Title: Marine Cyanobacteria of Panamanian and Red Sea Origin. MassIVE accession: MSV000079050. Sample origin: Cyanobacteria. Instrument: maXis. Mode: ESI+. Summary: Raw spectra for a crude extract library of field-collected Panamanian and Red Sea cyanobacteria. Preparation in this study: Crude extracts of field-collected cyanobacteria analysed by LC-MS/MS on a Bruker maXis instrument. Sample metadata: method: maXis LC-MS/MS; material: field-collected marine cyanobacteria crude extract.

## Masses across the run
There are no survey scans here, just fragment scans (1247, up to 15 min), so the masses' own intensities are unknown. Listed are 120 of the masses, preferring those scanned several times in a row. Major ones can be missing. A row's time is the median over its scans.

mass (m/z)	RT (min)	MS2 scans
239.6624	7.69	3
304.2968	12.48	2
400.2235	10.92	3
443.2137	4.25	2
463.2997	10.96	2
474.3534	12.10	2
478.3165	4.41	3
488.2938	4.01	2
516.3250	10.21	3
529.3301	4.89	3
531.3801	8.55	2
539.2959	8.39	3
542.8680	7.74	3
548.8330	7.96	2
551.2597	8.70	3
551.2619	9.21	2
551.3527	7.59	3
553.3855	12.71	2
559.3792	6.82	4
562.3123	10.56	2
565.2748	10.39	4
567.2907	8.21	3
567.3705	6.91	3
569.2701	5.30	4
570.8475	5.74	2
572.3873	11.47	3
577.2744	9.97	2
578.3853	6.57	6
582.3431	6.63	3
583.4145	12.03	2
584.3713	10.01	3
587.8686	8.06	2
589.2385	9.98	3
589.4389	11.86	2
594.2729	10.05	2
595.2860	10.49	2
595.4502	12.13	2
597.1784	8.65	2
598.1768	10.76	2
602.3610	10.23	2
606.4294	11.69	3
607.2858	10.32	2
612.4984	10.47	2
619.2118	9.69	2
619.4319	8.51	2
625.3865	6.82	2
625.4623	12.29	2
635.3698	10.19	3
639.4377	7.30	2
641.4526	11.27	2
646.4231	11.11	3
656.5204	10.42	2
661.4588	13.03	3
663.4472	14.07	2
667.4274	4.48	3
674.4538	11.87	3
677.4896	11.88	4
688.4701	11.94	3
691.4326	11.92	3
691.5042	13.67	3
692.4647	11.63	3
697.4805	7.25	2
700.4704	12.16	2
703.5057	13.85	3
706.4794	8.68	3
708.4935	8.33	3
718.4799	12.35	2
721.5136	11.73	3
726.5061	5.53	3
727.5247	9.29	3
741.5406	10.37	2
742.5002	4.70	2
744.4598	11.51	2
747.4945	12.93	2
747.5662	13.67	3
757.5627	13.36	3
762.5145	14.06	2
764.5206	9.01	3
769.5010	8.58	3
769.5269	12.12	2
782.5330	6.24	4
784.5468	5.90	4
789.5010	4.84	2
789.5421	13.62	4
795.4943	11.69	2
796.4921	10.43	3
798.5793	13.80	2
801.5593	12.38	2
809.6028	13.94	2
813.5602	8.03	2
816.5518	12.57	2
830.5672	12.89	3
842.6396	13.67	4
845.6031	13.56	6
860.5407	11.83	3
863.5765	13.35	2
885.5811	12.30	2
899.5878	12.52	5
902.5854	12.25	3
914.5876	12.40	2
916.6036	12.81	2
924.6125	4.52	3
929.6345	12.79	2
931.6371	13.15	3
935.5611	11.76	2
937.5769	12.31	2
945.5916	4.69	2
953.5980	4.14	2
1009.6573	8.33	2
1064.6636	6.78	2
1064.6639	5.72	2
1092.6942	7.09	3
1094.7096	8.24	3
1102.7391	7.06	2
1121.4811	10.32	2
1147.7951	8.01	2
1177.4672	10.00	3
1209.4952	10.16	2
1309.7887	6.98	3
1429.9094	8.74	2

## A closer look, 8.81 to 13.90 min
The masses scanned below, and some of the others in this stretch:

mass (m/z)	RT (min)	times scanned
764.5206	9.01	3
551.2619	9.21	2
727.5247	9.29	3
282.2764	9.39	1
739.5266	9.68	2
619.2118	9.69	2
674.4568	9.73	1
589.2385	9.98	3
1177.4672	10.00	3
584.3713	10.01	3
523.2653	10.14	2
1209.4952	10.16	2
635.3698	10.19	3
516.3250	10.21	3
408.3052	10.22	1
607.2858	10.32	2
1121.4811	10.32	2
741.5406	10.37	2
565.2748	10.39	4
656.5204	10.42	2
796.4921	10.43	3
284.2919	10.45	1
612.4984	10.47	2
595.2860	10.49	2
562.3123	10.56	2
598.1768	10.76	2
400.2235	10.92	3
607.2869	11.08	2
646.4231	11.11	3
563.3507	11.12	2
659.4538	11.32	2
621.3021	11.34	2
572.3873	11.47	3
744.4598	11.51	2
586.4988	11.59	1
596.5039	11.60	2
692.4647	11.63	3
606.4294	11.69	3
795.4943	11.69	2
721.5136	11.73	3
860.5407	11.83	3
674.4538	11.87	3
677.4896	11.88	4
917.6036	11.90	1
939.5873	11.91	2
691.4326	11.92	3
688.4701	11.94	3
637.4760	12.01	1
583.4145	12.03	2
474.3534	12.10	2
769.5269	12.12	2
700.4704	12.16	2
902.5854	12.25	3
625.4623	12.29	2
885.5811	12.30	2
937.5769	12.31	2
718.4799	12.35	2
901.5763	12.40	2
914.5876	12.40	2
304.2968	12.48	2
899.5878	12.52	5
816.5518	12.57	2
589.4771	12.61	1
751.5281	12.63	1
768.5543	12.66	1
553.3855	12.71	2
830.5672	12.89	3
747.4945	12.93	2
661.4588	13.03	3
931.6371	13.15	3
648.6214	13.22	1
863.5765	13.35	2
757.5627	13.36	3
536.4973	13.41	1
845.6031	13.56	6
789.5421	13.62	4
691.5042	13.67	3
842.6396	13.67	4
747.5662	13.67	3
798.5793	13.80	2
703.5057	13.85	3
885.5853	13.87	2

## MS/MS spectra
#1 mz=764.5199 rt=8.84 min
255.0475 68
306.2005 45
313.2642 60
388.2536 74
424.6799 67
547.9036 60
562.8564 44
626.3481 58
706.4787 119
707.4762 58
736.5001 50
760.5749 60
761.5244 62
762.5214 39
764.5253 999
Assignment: Ion C46H74N3O2S2+, likely [2M+NH4]+ of C23H35NOS; structure open. This ion alone may not settle the call. Confidence 0.76.
Fragment ions: m/z 764.5253 C46H74N3O2S2+ precursor | m/z 706.4787 C43H68N3OS2+ | m/z 255.0475 C15H11O2S+

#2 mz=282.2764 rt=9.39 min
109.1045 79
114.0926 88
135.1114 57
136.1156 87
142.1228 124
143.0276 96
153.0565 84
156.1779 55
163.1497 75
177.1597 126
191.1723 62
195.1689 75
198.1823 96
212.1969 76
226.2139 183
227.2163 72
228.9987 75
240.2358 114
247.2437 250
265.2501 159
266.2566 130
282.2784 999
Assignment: Ion C18H36NO+, likely [M+H]+ of C18H35NO; structure open.

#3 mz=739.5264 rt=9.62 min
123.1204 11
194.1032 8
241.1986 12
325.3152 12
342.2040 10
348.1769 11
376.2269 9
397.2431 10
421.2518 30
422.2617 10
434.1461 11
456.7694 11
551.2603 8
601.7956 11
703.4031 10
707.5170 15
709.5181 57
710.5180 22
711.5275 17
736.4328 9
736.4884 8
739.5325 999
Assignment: Ion formula probably C41H72NO10+. The selected precursor is its M+1 isotope peak. Confidence 0.57.

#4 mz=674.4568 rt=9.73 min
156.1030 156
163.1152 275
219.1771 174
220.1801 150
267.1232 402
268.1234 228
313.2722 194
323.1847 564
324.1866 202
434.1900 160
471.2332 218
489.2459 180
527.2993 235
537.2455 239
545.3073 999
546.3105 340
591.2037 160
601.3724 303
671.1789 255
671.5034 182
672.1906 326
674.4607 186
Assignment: Ion formula probably C39H64NO8+. This scan alone may not settle the call. Confidence 0.69.
Fragment ions: m/z 674.4607 C39H64NO8+ precursor | m/z 601.3724 C35H53O8+ | m/z 545.3073 C31H45O8+ | m/z 489.2459 C27H37O8+ | m/z 323.1847 C18H27O5+ | m/z 313.2722 C19H37O3+ | m/z 267.1232 C14H19O5+ | m/z 156.1030 C8H14NO2+

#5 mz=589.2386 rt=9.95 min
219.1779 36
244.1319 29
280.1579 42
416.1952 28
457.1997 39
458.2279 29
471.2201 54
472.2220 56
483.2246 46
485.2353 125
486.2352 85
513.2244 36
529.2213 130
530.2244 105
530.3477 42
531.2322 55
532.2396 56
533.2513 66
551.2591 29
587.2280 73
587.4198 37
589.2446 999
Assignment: Ion formula probably C32H38NaO9+. This scan alone may not settle the call. Confidence 0.73.
Fragment ions: m/z 589.2446 C32H38NaO9+ precursor | m/z 471.2201 C30H31O5+ | m/z 457.1997 C27H30NaO5+

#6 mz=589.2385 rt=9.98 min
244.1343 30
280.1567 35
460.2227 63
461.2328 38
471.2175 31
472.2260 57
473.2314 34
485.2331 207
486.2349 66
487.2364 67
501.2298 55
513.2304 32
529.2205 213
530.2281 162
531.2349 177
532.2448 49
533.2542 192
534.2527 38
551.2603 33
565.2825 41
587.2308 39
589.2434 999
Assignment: Ion formula probably C32H38NaO9+. This scan alone may not settle the call. Confidence 0.72.
Fragment ions: m/z 589.2434 C32H38NaO9+ precursor | m/z 529.2205 C30H34NaO7+

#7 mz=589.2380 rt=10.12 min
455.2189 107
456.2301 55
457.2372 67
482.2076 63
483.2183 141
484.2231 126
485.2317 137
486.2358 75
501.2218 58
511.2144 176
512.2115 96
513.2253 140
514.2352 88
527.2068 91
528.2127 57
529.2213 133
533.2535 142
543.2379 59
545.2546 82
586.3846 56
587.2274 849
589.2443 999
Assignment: Ion formula probably C35H33N4O5+.

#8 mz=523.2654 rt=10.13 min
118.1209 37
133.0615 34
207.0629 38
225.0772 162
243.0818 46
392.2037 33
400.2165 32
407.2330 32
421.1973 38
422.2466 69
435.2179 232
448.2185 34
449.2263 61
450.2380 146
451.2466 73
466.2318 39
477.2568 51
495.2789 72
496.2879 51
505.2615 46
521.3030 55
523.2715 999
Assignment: Ion formula probably C32H35N4O3+. This scan alone may not settle the call. Confidence 0.71.
Fragment ions: m/z 523.2715 C32H35N4O3+ precursor | m/z 505.2615 C32H33N4O2+ | m/z 495.2789 C31H35N4O2+ | m/z 451.2466 C29H31N4O+ | m/z 450.2380 C31H32NO2+ | m/z 449.2263 C30H29N2O2+ | m/z 435.2179 C28H27N4O+ | m/z 392.2037 C28H26NO+ | m/z 243.0818 C18H11O+ | m/z 225.0772 C12H9N4O+ | m/z 133.0615 C4H9N2O3+

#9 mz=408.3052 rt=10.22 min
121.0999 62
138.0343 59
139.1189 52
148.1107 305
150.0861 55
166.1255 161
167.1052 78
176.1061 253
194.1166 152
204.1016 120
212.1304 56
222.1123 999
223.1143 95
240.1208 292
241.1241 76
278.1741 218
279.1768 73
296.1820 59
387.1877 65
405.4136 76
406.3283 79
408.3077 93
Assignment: Ion C24H42NO4+, likely [M+H]+ of C24H41NO4; structure open. Confidence 0.84.
Fragment ions: m/z 408.3077 C24H42NO4+ precursor | m/z 278.1741 C16H24NO3+ | m/z 240.1208 C12H18NO4+ | m/z 222.1123 C12H16NO3+ | m/z 212.1304 C11H18NO3+ | m/z 204.1016 C12H14NO2+ | m/z 194.1166 C11H16NO2+ | m/z 176.1061 C11H14NO+ | m/z 167.1052 C10H15O2+ | m/z 148.1107 C10H14N+ | m/z 121.0999 C9H13+

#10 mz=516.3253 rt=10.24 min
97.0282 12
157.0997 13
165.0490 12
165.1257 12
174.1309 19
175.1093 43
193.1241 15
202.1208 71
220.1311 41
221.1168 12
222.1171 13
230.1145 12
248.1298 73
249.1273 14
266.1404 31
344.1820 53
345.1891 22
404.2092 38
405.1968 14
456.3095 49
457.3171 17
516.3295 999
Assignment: Ion C28H47NNaO6+, likely [M+Na]+ of C28H47NO6; structure open. Confidence 0.87.
Fragment ions: m/z 516.3295 C28H47NNaO6+ precursor | m/z 456.3095 C26H43NNaO4+ | m/z 404.2092 C20H31NNaO6+ | m/z 344.1820 C18H27NNaO4+ | m/z 266.1404 C14H20NO4+ | m/z 248.1298 C14H18NO3+ | m/z 230.1145 C12H17NNaO2+ | m/z 193.1241 C12H17O2+ | m/z 175.1093 C10H16NaO+ | m/z 97.0282 C5H5O2+

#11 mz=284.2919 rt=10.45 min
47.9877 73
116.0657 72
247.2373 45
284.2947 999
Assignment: Ion formula probably C18H38NO+.

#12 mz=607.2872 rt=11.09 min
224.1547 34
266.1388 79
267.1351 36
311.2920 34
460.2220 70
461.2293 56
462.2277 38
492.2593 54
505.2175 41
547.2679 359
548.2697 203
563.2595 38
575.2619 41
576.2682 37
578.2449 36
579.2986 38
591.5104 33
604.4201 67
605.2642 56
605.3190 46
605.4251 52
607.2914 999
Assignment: Ion formula probably C33H44NaO9+. Confidence 0.53.
Fragment ions: m/z 607.2914 C33H44NaO9+ precursor | m/z 579.2986 C32H44NaO8+ | m/z 575.2619 C32H40NaO8+ | m/z 547.2679 C31H40NaO7+ | m/z 461.2293 C27H34NaO5+

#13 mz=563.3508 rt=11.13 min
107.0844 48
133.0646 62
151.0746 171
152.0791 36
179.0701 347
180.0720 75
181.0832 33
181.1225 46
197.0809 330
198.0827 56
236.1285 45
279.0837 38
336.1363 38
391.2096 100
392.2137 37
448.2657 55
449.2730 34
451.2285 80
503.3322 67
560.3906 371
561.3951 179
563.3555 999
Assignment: Ion formula probably C30H52NaO8+. Confidence 0.63.
Fragment ions: m/z 563.3555 C30H52NaO8+ precursor | m/z 503.3322 C28H48NaO6+ | m/z 451.2285 C22H36NaO8+ | m/z 391.2096 C20H32NaO6+ | m/z 181.1225 C11H17O2+ | m/z 181.0832 C8H14NaO3+ | m/z 133.0646 C9H9O+

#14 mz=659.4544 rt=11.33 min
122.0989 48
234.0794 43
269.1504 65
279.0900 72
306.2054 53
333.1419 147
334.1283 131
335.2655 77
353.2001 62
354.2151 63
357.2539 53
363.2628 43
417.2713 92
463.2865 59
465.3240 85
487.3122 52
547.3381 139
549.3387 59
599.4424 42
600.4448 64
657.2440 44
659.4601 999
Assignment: Ion formula probably C36H64N2NaO7+. This scan alone may not settle the call. Confidence 0.74.
Fragment ions: m/z 659.4601 C36H64N2NaO7+ precursor | m/z 547.3381 C28H48N2NaO7+ | m/z 487.3122 C26H44N2NaO5+

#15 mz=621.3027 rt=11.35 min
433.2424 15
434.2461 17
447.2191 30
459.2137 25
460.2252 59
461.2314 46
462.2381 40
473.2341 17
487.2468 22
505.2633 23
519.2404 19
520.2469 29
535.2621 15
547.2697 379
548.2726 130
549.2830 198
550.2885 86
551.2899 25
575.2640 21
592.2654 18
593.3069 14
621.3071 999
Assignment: Ion formula probably C37H41N4O5+. Confidence 0.51.
Fragment ions: m/z 621.3071 C37H41N4O5+ precursor | m/z 575.2640 C35H35N4O4+ | m/z 549.2830 C34H37N4O3+ | m/z 547.2697 C34H35N4O3+ | m/z 520.2469 C34H34NO4+ | m/z 519.2404 C32H31N4O3+ | m/z 505.2633 C32H33N4O2+

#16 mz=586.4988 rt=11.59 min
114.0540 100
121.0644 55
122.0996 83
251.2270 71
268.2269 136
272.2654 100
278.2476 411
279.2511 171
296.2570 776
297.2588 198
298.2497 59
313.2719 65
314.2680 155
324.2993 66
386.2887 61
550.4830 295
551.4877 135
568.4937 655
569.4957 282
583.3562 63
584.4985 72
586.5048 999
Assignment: Ion formula probably C34H68NO6+. Confidence 0.53.
Fragment ions: m/z 568.4937 C34H66NO5+ | m/z 550.4830 C34H64NO4+ | m/z 386.2887 C21H40NO5+ | m/z 314.2680 C18H36NO3+ | m/z 313.2719 C19H37O3+ | m/z 296.2570 C18H34NO2+ | m/z 278.2476 C18H32NO+ | m/z 268.2269 C16H30NO2+ | m/z 121.0644 C8H9O+ | m/z 114.0540 C5H8NO2+

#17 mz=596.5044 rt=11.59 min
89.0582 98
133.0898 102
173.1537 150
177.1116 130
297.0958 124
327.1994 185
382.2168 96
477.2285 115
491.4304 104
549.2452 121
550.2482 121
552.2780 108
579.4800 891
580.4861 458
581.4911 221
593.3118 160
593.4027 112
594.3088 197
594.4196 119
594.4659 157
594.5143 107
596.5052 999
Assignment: Ion formula probably C32H70NO8+. This scan alone may not settle the call.

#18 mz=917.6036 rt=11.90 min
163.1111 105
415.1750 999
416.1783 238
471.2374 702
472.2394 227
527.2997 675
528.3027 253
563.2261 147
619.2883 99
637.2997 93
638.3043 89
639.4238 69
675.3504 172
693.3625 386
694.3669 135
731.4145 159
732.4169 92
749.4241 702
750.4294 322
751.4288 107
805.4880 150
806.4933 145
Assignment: [M+H]+ of C56H84O10; best candidate, uncertain: CC(C)(C)c1cc(CCC(=O)OCC(CO)(COC(=O)CCc2cc(C(C)(C)C)c(O)c(C(C)(C)C)c2)COC(=O)CCc2cc(C(C)(C)C)c(O)c(C(C)(C)C)c2)cc(C(C)(C)C)c1O. Confidence 0.66.
Fragment ions: m/z 805.4880 C48H69O10+ | m/z 749.4241 C44H61O10+ | m/z 731.4145 C44H59O9+ | m/z 693.3625 C40H53O10+ | m/z 675.3504 C40H51O9+ | m/z 639.4238 C39H59O7+ | m/z 637.2997 C36H45O10+ | m/z 619.2883 C36H43O9+ | m/z 563.2261 C32H35O9+ | m/z 527.2997 C31H43O7+ | m/z 415.1750 C23H27O7+ | m/z 163.1111 C11H15O+
Possible structures for C56H84O10 [M+H]+ (probability): 0.66 CC(C)(C)c1cc(CCC(=O)OCC(CO)(COC(=O)CCc2cc(C(C)(C)C)c(O)c(C(C)(C)C)c2)COC(=O)CCc2cc(C(C)(C)C)c(O)c(C(C)(C)C)c2)cc(C(C)(C)C)c1O | 0.34 other

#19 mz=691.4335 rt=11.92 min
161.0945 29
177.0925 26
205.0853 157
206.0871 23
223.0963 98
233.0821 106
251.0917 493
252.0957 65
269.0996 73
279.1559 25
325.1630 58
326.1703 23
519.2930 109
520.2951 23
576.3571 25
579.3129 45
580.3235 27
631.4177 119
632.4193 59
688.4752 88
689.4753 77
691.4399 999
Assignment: Ion formula probably C37H64NaO10+. Confidence 0.59.
Fragment ions: m/z 691.4399 C37H64NaO10+ precursor | m/z 631.4177 C35H60NaO8+ | m/z 579.3129 C29H48NaO10+ | m/z 519.2930 C27H44NaO8+ | m/z 233.0821 C13H13O4+ | m/z 177.0925 C11H13O2+

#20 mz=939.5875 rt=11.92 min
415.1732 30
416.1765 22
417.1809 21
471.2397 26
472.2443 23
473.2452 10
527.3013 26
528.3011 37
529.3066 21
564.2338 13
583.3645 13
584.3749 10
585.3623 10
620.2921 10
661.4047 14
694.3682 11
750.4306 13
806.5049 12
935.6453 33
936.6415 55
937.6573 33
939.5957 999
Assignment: Appears at about the same time as scan 18, and the two masses fit one molecule, C56H84O10, as [M+H]+ there and [M+Na]+ here. So this ion is probably C56H84NaO10+.

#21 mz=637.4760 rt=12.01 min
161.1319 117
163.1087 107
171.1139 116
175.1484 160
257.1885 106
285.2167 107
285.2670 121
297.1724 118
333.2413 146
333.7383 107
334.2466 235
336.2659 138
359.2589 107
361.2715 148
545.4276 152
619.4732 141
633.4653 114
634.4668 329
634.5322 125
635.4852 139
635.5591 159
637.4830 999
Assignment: Ion formula probably C39H66NaO5+. This ion alone may not settle the call. Confidence 0.55.
Fragment ions: m/z 637.4830 C39H66NaO5+ precursor | m/z 619.4732 C39H64NaO4+ | m/z 545.4276 C36H58NaO2+ | m/z 297.1724 C16H25O5+ | m/z 285.2167 C18H30NaO+ | m/z 175.1484 C13H19+ | m/z 163.1087 C9H16NaO+

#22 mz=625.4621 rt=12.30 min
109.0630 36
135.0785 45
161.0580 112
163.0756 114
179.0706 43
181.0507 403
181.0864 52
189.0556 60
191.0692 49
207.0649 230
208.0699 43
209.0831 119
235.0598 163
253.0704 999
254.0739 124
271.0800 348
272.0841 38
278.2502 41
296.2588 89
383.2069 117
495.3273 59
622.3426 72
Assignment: Ion formula probably C36H65O8+. Confidence 0.59.
Fragment ions: m/z 495.3273 C28H47O7+ | m/z 383.2069 C20H31O7+ | m/z 271.0800 C12H15O7+ | m/z 253.0704 C12H13O6+ | m/z 235.0598 C12H11O5+ | m/z 209.0831 C11H13O4+ | m/z 207.0649 C11H11O4+ | m/z 191.0692 C11H11O3+ | m/z 189.0556 C11H9O3+ | m/z 181.0864 C10H13O3+ | m/z 181.0507 C9H9O4+ | m/z 179.0706 C10H11O3+ | m/z 163.0756 C10H11O2+ | m/z 161.0580 C10H9O2+

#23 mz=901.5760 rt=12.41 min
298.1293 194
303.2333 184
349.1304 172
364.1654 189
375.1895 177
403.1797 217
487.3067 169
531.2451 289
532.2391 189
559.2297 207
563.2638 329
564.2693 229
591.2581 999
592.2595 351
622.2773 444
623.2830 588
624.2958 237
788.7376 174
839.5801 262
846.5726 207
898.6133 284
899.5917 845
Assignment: Ion formula probably C56H77N4O6+. This scan alone may not settle the call. Confidence 0.68.
Fragment ions: m/z 623.2830 C36H39N4O6+ | m/z 591.2581 C35H35N4O5+ | m/z 564.2693 C36H38NO5+ | m/z 563.2638 C34H35N4O4+ | m/z 559.2297 C34H31N4O4+ | m/z 532.2391 C30H34N3O6+ | m/z 303.2333 C20H31O2+ | m/z 298.1293 C14H20NO6+
Possible structures for C56H76N4O6 [M+H]+ (probability): 0.12 C=CC1=C(C)C2=NC1=CC1=NC(=CC3=C(C)C4=C(O)C(OC)(C(=O)OC)C(=C5NC(=C2)C(C)C5CCC(=O)OCC=C(C)CCCC(C)CCCC(C)CCCC(C)C)C4=N3)C(CC)=C1C | 0.88 other

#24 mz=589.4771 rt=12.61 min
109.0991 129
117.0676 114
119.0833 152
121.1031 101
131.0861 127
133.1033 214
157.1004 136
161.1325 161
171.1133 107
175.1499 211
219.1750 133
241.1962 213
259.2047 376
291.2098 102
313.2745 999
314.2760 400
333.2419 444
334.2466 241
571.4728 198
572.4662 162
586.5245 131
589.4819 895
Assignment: Ion formula probably C37H65O5+.
Fragment ions: m/z 589.4819 C37H65O5+ precursor | m/z 571.4728 C37H63O4+ | m/z 333.2419 C21H33O3+ | m/z 313.2745 C19H37O3+ | m/z 291.2098 C22H27+ | m/z 259.2047 C18H27O+ | m/z 241.1962 C18H25+ | m/z 219.1750 C15H23O+ | m/z 175.1499 C13H19+ | m/z 161.1325 C12H17+ | m/z 157.1004 C12H13+ | m/z 131.0861 C10H11+ | m/z 121.1031 C9H13+

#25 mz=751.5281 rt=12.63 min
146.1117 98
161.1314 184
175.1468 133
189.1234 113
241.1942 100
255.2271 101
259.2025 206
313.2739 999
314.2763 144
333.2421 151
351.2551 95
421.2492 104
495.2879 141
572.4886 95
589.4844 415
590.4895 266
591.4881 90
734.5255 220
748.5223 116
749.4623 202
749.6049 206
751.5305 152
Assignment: Tentatively the lipid PA 40:5 (C43H75O8P, [M+H]+). Confidence 0.58.
Fragment ions: m/z 751.5305 C43H76O8P+ precursor | m/z 495.2879 C27H44O6P+ | m/z 421.2492 C24H38O4P+ | m/z 351.2551 C21H35O4+ | m/z 333.2421 C21H33O3+ | m/z 313.2739 C19H37O3+ | m/z 241.1942 C18H25+ | m/z 175.1468 C13H19+ | m/z 161.1314 C12H17+

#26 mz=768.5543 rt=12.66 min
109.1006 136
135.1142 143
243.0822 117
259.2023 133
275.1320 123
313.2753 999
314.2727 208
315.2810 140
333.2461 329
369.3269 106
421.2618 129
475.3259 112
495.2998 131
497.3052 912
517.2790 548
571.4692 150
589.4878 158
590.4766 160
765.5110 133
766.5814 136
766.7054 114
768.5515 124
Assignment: Comes out with scan 25, and together they fit one molecule, C43H75O8P, as [M+H]+ there and [M+NH4]+ here. So this ion is probably C43H79NO8P+.
Fragment ions: m/z 768.5515 C43H79NO8P+ precursor | m/z 313.2753 C19H37O3+ | m/z 243.0822 C18H11O+ | m/z 109.1006 C8H13+

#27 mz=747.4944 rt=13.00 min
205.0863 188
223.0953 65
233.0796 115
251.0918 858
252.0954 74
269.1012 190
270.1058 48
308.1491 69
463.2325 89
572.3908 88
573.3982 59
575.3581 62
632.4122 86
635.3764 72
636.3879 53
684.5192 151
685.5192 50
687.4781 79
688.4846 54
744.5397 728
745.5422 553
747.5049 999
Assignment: Ion formula probably C41H72NaO10+. Confidence 0.63.
Fragment ions: m/z 747.5049 C41H72NaO10+ precursor | m/z 687.4781 C39H68NaO8+ | m/z 635.3764 C33H56NaO10+ | m/z 575.3581 C31H52NaO8+ | m/z 463.2325 C23H36NaO8+ | m/z 205.0863 C12H13O3+

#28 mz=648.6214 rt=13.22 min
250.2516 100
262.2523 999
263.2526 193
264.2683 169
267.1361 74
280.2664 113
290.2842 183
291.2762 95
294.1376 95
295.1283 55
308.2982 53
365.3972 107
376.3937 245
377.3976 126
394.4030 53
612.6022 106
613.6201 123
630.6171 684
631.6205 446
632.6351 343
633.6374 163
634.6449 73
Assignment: Likely the lipid Cer 42:2;O2 (C42H81NO3, [M+H]+). Confidence 0.74.
Fragment ions: m/z 630.6171 C42H80NO2+ | m/z 612.6022 C42H78NO+ | m/z 394.4030 C26H52NO+ | m/z 376.3937 C26H50N+ | m/z 308.2982 C20H38NO+ | m/z 290.2842 C20H36N+ | m/z 280.2664 C18H34NO+ | m/z 264.2683 C18H34N+ | m/z 262.2523 C18H32N+ | m/z 250.2516 C17H32N+

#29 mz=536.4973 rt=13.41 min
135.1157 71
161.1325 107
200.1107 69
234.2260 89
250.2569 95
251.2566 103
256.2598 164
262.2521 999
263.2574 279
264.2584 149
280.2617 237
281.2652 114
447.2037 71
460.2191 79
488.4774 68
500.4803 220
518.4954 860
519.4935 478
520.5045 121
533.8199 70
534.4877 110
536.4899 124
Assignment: Likely the lipid Cer 34:2;O2 (C34H65NO3, [M+H]+). Confidence 0.74.
Fragment ions: m/z 518.4954 C34H64NO2+ | m/z 500.4803 C34H62NO+ | m/z 488.4774 C33H62NO+ | m/z 280.2617 C18H34NO+ | m/z 262.2521 C18H32N+ | m/z 161.1325 C12H17+ | m/z 135.1157 C10H15+

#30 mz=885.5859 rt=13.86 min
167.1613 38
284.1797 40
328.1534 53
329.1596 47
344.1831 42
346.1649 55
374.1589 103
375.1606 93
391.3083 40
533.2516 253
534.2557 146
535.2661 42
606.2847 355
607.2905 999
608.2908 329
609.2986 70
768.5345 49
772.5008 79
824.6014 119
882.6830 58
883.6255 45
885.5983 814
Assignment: Ion formula probably C56H77N4O5+. Confidence 0.74.
Fragment ions: m/z 885.5983 C56H77N4O5+ precursor | m/z 607.2905 C36H39N4O5+ | m/z 535.2661 C33H35N4O3+ | m/z 533.2516 C33H33N4O3+ | m/z 346.1649 C19H24NO5+ | m/z 344.1831 C20H26NO4+ | m/z 329.1596 C17H21N4O3+ | m/z 328.1534 C19H22NO4+
Possible structures for C56H76N4O5 [M+H]+ (probability): 0.50 C=CC1=C(C)C2=NC1=CC1=NC(=CC3=C(C)C4=C(O)C(CC(=O)OC)C(=C5NC(=C2)C(C)C5CCC(=O)OCC=C(C)CCCC(C)CCCC(C)CCCC(C)C)C4=N3)C(CC)=C1C | 0.50 other

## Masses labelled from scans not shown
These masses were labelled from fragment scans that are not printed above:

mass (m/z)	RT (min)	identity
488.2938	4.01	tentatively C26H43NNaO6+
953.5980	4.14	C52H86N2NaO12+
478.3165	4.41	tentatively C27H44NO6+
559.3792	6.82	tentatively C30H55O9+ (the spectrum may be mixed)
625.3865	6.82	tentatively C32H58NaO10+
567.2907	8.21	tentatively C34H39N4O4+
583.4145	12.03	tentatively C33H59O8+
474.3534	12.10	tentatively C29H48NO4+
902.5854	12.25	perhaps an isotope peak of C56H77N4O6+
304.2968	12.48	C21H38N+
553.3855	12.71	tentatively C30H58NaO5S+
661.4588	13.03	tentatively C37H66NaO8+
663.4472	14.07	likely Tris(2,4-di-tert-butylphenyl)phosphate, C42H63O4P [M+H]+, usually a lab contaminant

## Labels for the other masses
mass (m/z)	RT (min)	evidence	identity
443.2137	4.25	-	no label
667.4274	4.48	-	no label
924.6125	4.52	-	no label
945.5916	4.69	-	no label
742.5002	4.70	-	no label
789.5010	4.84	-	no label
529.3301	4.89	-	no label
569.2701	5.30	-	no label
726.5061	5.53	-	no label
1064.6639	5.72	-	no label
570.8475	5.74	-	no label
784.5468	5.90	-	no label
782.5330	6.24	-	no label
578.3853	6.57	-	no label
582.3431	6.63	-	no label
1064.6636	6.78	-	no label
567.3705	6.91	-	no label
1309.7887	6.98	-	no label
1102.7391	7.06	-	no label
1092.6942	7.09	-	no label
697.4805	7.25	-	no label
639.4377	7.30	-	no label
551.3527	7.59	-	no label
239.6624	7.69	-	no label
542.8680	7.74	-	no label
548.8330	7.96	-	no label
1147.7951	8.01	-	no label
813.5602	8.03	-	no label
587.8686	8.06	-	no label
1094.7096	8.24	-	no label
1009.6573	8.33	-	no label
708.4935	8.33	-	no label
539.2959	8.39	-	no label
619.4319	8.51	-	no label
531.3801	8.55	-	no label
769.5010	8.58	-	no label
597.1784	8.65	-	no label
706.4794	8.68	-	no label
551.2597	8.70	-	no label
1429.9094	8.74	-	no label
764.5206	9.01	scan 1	probably C23H35NOS [2M+NH4]+
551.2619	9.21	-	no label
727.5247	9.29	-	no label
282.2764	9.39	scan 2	probably C18H35NO [M+H]+
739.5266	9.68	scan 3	perhaps an isotope peak of C41H72NO10+
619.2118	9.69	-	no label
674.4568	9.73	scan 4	tentatively C39H64NO8+
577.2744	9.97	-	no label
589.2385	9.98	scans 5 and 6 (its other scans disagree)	tentatively C32H38NaO9+
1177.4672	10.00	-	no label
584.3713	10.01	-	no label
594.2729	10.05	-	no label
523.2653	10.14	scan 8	tentatively C32H35N4O3+
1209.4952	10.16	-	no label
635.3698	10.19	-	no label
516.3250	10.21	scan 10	probably C28H47NO6 [M+Na]+
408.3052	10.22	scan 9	probably C24H41NO4 [M+H]+
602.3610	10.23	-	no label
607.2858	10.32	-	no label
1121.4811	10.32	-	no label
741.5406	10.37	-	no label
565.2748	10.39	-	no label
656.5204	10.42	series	probably an ethoxylated polymer, in a series with steps of C2H4O
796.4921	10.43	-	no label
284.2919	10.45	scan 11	tentatively C18H38NO+
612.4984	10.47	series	probably an ethoxylated polymer, in a series with steps of C2H4O
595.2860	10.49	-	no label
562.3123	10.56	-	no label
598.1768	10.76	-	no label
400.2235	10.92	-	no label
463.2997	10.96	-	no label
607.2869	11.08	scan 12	tentatively C33H44NaO9+
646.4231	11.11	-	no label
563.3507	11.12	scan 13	tentatively C30H52NaO8+
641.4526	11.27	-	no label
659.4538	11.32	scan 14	tentatively C36H64N2NaO7+
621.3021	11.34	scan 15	tentatively C37H41N4O5+
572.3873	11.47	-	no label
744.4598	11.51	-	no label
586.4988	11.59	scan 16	tentatively C34H68NO6+
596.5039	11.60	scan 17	tentatively C32H70NO8+, in a PEG-type series, so probably a contaminant
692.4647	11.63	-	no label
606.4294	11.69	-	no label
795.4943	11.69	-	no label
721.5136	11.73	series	probably an ethoxylated polymer, in a series with steps of C2H4O
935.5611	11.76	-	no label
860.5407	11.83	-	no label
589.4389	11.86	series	probably an ethoxylated polymer, in a series with steps of C2H4O
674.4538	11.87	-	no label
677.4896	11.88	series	probably an ethoxylated polymer, in a series with steps of C2H4O
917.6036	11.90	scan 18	tentatively CC(C)(C)c1cc(CCC(=O)OCC(CO)(COC(=O)CCc2cc(C(C)(C)C)c(O)c(C(C)(C)C)c2)COC(=O)CCc2cc(C(C)(C)C)c(O)c(C(C)(C)C)c2)cc(C(C)(C)C)c1O, C56H84O10 [M+H]+, usually a lab contaminant
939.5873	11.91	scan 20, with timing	probably [M+Na]+ of the molecule that gives 917.6036 (C56H84O10), usually a lab contaminant
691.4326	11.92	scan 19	tentatively C37H64NaO10+
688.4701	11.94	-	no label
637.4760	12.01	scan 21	tentatively C39H66NaO5+
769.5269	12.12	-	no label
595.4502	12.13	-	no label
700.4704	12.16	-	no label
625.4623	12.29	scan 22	tentatively C36H65O8+
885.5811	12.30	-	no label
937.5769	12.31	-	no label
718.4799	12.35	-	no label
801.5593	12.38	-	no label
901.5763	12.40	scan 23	tentatively C56H77N4O6+
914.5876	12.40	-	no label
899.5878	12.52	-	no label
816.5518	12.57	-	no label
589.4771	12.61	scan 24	tentatively C37H65O5+
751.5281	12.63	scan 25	tentatively PA 40:5, C43H75O8P [M+H]+
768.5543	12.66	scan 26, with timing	probably [M+NH4]+ of the molecule that gives 751.5281 (tentatively PA 40:5)
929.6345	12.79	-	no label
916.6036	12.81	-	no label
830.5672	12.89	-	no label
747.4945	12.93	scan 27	tentatively C41H72NaO10+
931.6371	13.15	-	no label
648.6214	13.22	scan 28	likely Cer 42:2;O2, C42H81NO3 [M+H]+
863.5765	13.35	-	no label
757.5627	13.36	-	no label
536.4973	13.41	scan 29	likely Cer 34:2;O2, C34H65NO3 [M+H]+
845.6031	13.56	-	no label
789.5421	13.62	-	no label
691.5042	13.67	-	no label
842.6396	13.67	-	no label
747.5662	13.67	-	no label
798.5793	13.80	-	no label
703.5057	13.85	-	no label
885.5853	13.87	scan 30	tentatively C56H77N4O5+
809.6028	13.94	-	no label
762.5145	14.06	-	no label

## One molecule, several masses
- At 11.90 min, 2 masses probably come from one molecule, tentatively CC(C)(C)c1cc(CCC(=O)OCC(CO)(COC(=O)CCc2cc(C(C)(C)C)c(O)c(C(C)(C)C)c2)COC(=O)CCc2cc(C(C)(C)C)c(O)c(C(C)(C)C)c2)cc(C(C)(C)C)c1O (C56H84O10), usually a lab contaminant: 917.6036 [M+H]+ and 939.5873 [M+Na]+.
- At 12.63 min, 2 masses probably come from one molecule, tentatively PA 40:5 (C43H75O8P): 751.5281 [M+H]+ and 768.5543 [M+NH4]+.